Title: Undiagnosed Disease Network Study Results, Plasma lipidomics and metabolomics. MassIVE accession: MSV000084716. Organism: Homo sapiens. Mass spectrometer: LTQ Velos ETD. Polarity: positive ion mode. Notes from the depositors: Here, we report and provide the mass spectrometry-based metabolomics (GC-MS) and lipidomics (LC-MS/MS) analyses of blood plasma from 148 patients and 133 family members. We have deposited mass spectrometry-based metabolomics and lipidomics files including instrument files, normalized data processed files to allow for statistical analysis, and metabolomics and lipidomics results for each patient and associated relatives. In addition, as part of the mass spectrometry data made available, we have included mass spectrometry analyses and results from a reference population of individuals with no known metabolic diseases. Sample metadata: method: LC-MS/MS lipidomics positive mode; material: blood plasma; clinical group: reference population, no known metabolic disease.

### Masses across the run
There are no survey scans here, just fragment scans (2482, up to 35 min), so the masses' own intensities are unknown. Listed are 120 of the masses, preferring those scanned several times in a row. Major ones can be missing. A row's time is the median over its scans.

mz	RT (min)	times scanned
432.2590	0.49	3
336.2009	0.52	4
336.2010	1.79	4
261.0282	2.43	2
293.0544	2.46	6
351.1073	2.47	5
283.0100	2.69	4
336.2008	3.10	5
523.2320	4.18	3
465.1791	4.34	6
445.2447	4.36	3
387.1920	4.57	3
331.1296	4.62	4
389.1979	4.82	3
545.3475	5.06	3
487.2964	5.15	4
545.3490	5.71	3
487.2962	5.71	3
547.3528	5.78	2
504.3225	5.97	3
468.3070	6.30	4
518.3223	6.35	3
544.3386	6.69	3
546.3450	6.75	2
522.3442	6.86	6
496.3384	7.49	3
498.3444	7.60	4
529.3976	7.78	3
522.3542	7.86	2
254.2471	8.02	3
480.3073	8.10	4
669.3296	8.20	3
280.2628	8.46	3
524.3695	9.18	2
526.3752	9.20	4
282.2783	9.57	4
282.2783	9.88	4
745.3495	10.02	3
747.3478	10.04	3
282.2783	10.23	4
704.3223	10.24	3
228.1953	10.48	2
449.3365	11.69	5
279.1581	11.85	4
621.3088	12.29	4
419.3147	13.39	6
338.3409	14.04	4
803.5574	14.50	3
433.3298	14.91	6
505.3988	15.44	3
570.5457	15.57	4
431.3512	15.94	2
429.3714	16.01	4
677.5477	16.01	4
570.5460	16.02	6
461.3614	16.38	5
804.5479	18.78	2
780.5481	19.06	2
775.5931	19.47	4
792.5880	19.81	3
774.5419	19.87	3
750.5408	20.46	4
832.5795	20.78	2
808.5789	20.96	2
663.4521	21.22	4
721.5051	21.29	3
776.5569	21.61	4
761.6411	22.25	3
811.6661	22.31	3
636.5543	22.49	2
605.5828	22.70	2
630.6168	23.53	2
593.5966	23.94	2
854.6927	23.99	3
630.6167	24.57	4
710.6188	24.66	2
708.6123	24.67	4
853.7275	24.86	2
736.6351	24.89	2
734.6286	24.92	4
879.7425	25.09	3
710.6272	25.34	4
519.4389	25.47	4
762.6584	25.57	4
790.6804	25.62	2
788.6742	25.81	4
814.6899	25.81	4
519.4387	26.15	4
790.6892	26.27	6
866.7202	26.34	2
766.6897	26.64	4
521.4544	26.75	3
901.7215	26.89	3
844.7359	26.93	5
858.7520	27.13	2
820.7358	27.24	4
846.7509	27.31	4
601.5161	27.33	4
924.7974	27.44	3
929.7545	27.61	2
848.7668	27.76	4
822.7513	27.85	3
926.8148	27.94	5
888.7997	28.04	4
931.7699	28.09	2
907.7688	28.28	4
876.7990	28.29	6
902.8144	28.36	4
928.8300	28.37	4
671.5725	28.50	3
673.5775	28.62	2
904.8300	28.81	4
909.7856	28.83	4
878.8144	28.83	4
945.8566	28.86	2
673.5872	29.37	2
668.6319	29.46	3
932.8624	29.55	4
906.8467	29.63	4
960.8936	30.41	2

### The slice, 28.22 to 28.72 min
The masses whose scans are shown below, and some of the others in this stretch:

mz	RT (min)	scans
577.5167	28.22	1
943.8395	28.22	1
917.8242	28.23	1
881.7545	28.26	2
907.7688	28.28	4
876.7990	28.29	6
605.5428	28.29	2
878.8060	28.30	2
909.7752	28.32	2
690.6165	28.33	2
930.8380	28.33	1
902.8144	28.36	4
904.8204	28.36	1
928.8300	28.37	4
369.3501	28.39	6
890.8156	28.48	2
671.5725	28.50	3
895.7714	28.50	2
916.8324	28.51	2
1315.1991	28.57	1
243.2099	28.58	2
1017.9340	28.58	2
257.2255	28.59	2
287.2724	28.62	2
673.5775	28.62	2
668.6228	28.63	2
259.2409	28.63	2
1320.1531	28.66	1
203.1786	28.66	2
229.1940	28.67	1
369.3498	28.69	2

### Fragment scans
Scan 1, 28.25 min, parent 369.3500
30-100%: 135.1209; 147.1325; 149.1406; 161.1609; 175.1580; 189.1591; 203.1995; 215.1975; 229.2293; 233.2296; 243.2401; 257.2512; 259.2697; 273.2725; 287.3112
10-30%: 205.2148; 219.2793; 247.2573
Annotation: Ion formula C27H45+; adduct and structure open. This scan alone may not settle the call. Much of the strong signal is not assigned to this ion.

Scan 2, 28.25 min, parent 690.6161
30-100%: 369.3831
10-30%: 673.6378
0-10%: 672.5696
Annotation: Ion formula probably C47H80NO2+. This scan alone may not settle the call. Much of the strong signal is not assigned to this ion.

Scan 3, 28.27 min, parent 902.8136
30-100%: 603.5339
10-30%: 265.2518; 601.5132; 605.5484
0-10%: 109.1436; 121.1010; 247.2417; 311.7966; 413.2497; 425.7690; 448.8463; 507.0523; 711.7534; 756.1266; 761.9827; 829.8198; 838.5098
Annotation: triacylglycerol; TG 54:3; C57H104O6; [M+NH4]+.
Assigned peaks: 605.5484 C39H73O4+; 603.5339 C39H71O4+; 265.2518 C18H33O+; 247.2417 C18H31+; 121.1010 C9H13+

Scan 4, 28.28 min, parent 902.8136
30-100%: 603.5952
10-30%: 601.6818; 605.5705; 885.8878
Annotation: Ion formula C57H108NO6+; adduct and structure open. Confidence 0.99. Likely class: Glycerolipids.

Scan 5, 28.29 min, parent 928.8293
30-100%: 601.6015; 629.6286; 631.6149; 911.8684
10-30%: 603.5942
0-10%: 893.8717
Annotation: Ion formula probably C59H110NO6+. This scan alone may not settle the call.

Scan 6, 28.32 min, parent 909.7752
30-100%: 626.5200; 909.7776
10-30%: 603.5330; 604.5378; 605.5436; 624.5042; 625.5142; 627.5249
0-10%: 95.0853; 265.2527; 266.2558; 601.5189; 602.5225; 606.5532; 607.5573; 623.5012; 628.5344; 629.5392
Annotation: Ion formula probably C57H104NaO6+. What was isolated is the M+2 isotope of that ion. Confidence 0.57.

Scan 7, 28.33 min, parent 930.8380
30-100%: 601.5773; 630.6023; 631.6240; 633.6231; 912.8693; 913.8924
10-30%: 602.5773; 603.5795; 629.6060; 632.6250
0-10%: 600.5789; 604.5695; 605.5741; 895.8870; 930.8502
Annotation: Ion formula probably C59H110NO6+. What was isolated is the M+2 isotope of that ion.

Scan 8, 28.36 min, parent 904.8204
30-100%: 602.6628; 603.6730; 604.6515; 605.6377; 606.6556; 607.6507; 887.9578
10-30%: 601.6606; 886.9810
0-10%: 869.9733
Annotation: Ion formula C57H108NO6+; adduct and structure open. What was isolated is the M+2 isotope of that ion.

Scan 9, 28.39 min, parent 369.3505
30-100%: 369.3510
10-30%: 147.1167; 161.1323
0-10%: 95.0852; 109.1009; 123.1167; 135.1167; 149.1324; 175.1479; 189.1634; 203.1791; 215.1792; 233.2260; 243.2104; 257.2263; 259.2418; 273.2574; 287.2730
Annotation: Ion formula C27H45+; adduct and structure open. Confidence 1.00. Likely class: Steroids and steroid derivatives.
Assigned peaks: 369.3510 precursor; 287.2730 C21H35+ (loss of C6H10); 273.2574 C20H33+ (loss of C7H12); 259.2418 C19H31+ (loss of C8H14); 257.2263 C19H29+ (loss of C8H16); 243.2104 C18H27+ (loss of C9H18); 233.2260 C17H29+ (loss of C10H16); 215.1792 C16H23+ (loss of C11H22); 203.1791 C15H23+ (loss of C12H22); 189.1634 C14H21+ (loss of C13H24); 175.1479 C13H19+ (loss of C14H26); 161.1323 C12H17+; 149.1324 C11H17+; 147.1167 C11H15+; 135.1167 C10H15+; 123.1167 C9H15+; 109.1009 C8H13+; 95.0852 C7H11+

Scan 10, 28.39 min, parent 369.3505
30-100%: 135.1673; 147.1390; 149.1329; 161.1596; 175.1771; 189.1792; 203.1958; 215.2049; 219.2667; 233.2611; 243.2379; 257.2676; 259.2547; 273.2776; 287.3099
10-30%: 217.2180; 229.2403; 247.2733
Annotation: Ion formula probably C27H45+. This scan alone may not settle the call. Much of the strong signal is not assigned to this ion.

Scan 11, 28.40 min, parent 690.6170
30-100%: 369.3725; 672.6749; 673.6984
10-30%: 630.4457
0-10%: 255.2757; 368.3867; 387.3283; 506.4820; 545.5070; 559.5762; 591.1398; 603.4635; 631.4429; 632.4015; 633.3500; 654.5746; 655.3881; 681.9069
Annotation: Ion formula probably C47H80NO2+. This scan alone may not settle the call.

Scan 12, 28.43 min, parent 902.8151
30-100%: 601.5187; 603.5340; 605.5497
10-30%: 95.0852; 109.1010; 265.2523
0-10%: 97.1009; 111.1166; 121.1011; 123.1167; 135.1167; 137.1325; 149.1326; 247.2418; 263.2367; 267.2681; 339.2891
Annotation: Level 3: TG 54:3 | C57H104O6 | [M+NH4]+. Only the total of carbons and double bonds is known.
Assigned peaks: 605.5497 C39H73O4+; 603.5340 C39H71O4+; 601.5187 C39H69O4+; 339.2891 C21H39O3+; 267.2681 C18H35O+; 265.2523 C18H33O+; 263.2367 C18H31O+; 247.2418 C18H31+; 149.1326 C11H17+; 137.1325 C10H17+; 135.1167 C10H15+; 123.1167 C9H15+; 121.1011 C9H13+; 111.1166 C8H15+; 109.1010 C8H13+; 97.1009 C7H13+; 95.0852 C7H11+

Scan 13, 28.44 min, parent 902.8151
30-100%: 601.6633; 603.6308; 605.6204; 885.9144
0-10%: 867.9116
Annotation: Ion formula C57H108NO6+; adduct and structure open. Confidence 0.99.
Assigned peaks: 605.6204 C41H81O2+; 601.6633 C43H85+

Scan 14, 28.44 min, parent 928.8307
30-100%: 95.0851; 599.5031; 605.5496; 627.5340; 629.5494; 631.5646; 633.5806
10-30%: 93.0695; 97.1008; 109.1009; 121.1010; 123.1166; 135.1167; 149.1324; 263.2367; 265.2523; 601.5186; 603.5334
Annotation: [M+NH4]+ of TG 56:4, C59H106O6 (rule-based lipid annotation).
Assigned peaks: 633.5806 C41H77O4+; 631.5646 C41H75O4+; 629.5494 C41H73O4+; 627.5340 C41H71O4+; 605.5496 C39H73O4+; 603.5334 C39H71O4+; 601.5186 C39H69O4+; 599.5031 C39H67O4+; 265.2523 C18H33O+; 263.2367 C18H31O+; 149.1324 C11H17+; 135.1167 C10H15+; 123.1166 C9H15+; 121.1010 C9H13+; 109.1009 C8H13+; 97.1008 C7H13+; 95.0851 C7H11+; 93.0695 C7H9+

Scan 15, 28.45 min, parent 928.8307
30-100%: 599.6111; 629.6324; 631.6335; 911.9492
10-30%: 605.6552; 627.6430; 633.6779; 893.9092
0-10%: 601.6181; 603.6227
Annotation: Ion formula probably C59H110NO6+.

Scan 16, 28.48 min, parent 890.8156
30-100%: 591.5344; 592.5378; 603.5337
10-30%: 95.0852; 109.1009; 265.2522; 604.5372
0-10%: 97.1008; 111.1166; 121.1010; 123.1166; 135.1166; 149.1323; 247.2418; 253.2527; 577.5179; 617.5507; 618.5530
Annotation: [M+NH4]+ of TG 53:2, C56H104O6 (rule-based lipid annotation). Only the total of carbons and double bonds is known.
Assigned peaks: 617.5507 C40H73O4+; 603.5337 C39H71O4+; 591.5344 C38H71O4+; 577.5179 C37H69O4+; 265.2522 C18H33O+; 253.2527 C17H33O+; 247.2418 C18H31+; 149.1323 C11H17+; 135.1166 C10H15+; 123.1166 C9H15+; 121.1010 C9H13+; 111.1166 C8H15+; 109.1009 C8H13+; 97.1008 C7H13+; 95.0852 C7H11+

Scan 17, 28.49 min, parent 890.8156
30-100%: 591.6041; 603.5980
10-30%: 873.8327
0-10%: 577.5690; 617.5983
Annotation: Ion formula probably C56H108NO6+.
Assigned peaks: 591.6041 C40H79O2+

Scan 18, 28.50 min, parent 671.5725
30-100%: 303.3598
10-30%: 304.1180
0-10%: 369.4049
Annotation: Ion formula C45H76NaO2+; adduct and structure open. This scan alone may not settle the call. Much of the strong signal is not assigned to this ion.

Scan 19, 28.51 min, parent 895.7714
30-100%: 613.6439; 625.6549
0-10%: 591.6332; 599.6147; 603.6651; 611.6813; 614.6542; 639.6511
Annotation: Appears at about the same time as scan 16, and together they fit one molecule, C56H104O6, as [M+NH4]+ there and [M+Na]+ here. That would make the ion C56H104NaO6+.

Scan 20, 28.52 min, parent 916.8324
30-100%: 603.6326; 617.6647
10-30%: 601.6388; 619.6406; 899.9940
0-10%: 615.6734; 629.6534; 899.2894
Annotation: Ion formula probably C58H110NO6+. This scan alone may not settle the call.

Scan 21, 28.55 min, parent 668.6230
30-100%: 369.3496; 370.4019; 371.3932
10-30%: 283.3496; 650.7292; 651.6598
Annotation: Ion formula probably C45H80NO2+. What was isolated is the M+2 isotope of that ion.

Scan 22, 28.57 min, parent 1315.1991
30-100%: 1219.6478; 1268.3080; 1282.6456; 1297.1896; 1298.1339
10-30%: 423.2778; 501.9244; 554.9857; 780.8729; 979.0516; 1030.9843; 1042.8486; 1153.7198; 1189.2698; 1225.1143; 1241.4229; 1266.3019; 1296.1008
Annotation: Ion formula probably C90H156NO4+. Another ion of the same compound would help confirm this.

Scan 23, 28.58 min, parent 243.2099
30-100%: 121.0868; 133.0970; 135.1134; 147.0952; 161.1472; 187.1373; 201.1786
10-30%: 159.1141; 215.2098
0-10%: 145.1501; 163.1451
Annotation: Ion formula C18H27+; adduct and structure open. This scan alone may not settle the call. Much of the strong signal is not assigned to this ion.

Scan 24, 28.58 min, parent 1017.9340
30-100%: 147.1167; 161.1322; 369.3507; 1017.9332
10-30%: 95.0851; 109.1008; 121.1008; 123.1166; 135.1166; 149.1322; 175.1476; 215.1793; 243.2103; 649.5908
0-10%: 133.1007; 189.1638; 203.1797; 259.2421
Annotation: By mass alone: 161.1322 C12H17+, 149.1322 C11H17+, 147.1167 C11H15+, 135.1166 C10H15+, 133.1007 C10H13+, 123.1166 C9H15+, 121.1008 C9H13+, 109.1008 C8H13+, 95.0851 C7H11+.

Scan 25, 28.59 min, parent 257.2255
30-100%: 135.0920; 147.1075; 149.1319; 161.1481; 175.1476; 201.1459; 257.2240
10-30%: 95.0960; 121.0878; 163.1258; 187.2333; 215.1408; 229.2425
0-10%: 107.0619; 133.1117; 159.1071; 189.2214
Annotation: By mass alone: 149.1319 C11H17+.

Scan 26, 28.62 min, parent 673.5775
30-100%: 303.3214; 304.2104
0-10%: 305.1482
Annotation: Ion formula probably C45H76NaO2+. What was isolated is the M+2 isotope of that ion.

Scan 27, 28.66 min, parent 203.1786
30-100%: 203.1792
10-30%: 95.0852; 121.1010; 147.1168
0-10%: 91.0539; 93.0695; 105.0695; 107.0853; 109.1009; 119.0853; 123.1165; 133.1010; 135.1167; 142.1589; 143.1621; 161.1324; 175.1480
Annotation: Ion formula C15H23+; adduct and structure open. Confidence 1.00.
Assigned peaks: 203.1792 precursor; 175.1480 C13H19+ (loss of C2H4); 161.1324 C12H17+ (loss of C3H6); 147.1168 C11H15+ (loss of C4H8); 135.1167 C10H15+ (loss of C5H8); 133.1010 C10H13+ (loss of C5H10); 123.1165 C9H15+ (loss of C6H8); 121.1010 C9H13+ (loss of C6H10); 119.0853 C9H11+ (loss of C6H12); 109.1009 C8H13+ (loss of C7H10); 107.0853 C8H11+ (loss of C7H12); 105.0695 C8H9+ (loss of C7H14); 95.0852 C7H11+ (loss of C8H12); 93.0695 C7H9+ (loss of C8H14); 91.0539 C7H7+ (loss of C8H16)

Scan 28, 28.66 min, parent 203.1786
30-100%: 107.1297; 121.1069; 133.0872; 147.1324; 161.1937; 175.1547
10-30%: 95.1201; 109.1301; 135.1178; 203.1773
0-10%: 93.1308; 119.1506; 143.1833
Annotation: Ion formula probably C15H23+. This scan alone may not settle the call. Much of the strong signal is not assigned to this ion.

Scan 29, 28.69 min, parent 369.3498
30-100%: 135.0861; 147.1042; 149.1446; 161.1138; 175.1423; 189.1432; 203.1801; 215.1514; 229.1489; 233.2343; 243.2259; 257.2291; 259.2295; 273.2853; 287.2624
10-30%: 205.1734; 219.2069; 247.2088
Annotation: Ion formula C27H45+; adduct and structure open. This scan alone may not settle the call. Much of the strong signal is not assigned to this ion.

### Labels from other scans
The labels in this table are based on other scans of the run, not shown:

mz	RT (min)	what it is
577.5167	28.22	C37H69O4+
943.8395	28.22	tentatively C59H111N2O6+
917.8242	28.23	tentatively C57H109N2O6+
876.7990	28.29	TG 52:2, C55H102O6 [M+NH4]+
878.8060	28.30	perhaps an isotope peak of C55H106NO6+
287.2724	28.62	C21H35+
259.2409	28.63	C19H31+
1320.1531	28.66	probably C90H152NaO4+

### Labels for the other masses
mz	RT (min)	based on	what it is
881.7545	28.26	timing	probably [M+Na]+ of the molecule that gives 876.7990 (TG 52:2)
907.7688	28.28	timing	probably [M+Na]+ of the molecule that gives 902.8144 (TG 54:3)
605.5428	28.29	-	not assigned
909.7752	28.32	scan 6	perhaps an isotope peak of C57H104NaO6+
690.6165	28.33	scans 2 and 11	tentatively C47H80NO2+ (the spectrum may be mixed)
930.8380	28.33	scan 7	perhaps an isotope peak of C59H110NO6+
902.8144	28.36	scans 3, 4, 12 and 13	TG 54:3, C57H104O6 [M+NH4]+
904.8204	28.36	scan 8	perhaps an isotope peak of C57H108NO6+
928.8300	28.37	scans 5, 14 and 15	TG 56:4, C59H106O6 [M+NH4]+
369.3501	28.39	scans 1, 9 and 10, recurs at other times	probably C27H45+ (the spectrum may be mixed) (perhaps background, or a peak's tail)
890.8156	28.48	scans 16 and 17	TG 53:2, C56H104O6 [M+NH4]+
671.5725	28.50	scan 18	probably C45H76NaO2+ (the spectrum may be mixed)
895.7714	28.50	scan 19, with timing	probably [M+Na]+ of the molecule that gives 890.8156 (TG 53:2)
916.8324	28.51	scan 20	tentatively C58H110NO6+
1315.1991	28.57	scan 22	tentatively C90H156NO4+
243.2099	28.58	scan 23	probably C18H27+ (the spectrum may be mixed)
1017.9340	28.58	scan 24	not assigned
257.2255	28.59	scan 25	not assigned
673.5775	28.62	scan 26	perhaps an isotope peak of C45H76NaO2+
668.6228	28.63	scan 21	perhaps an isotope peak of C45H80NO2+
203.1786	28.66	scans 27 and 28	C15H23+
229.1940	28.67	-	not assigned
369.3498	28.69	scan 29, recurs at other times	probably C27H45+ (the spectrum may be mixed) (perhaps background, or a peak's tail)

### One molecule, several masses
- At 28.29 min, 2 masses probably come from one molecule, TG 52:2 (C55H102O6): 876.7990 [M+NH4]+ and 881.7545 [M+Na]+.
- At 28.36 min, 2 masses probably come from one molecule, TG 54:3 (C57H104O6): 902.8144 [M+NH4]+ and 907.7688 [M+Na]+.
- At 28.48 min, 2 masses probably come from one molecule, TG 53:2 (C56H104O6): 890.8156 [M+NH4]+ and 895.7714 [M+Na]+.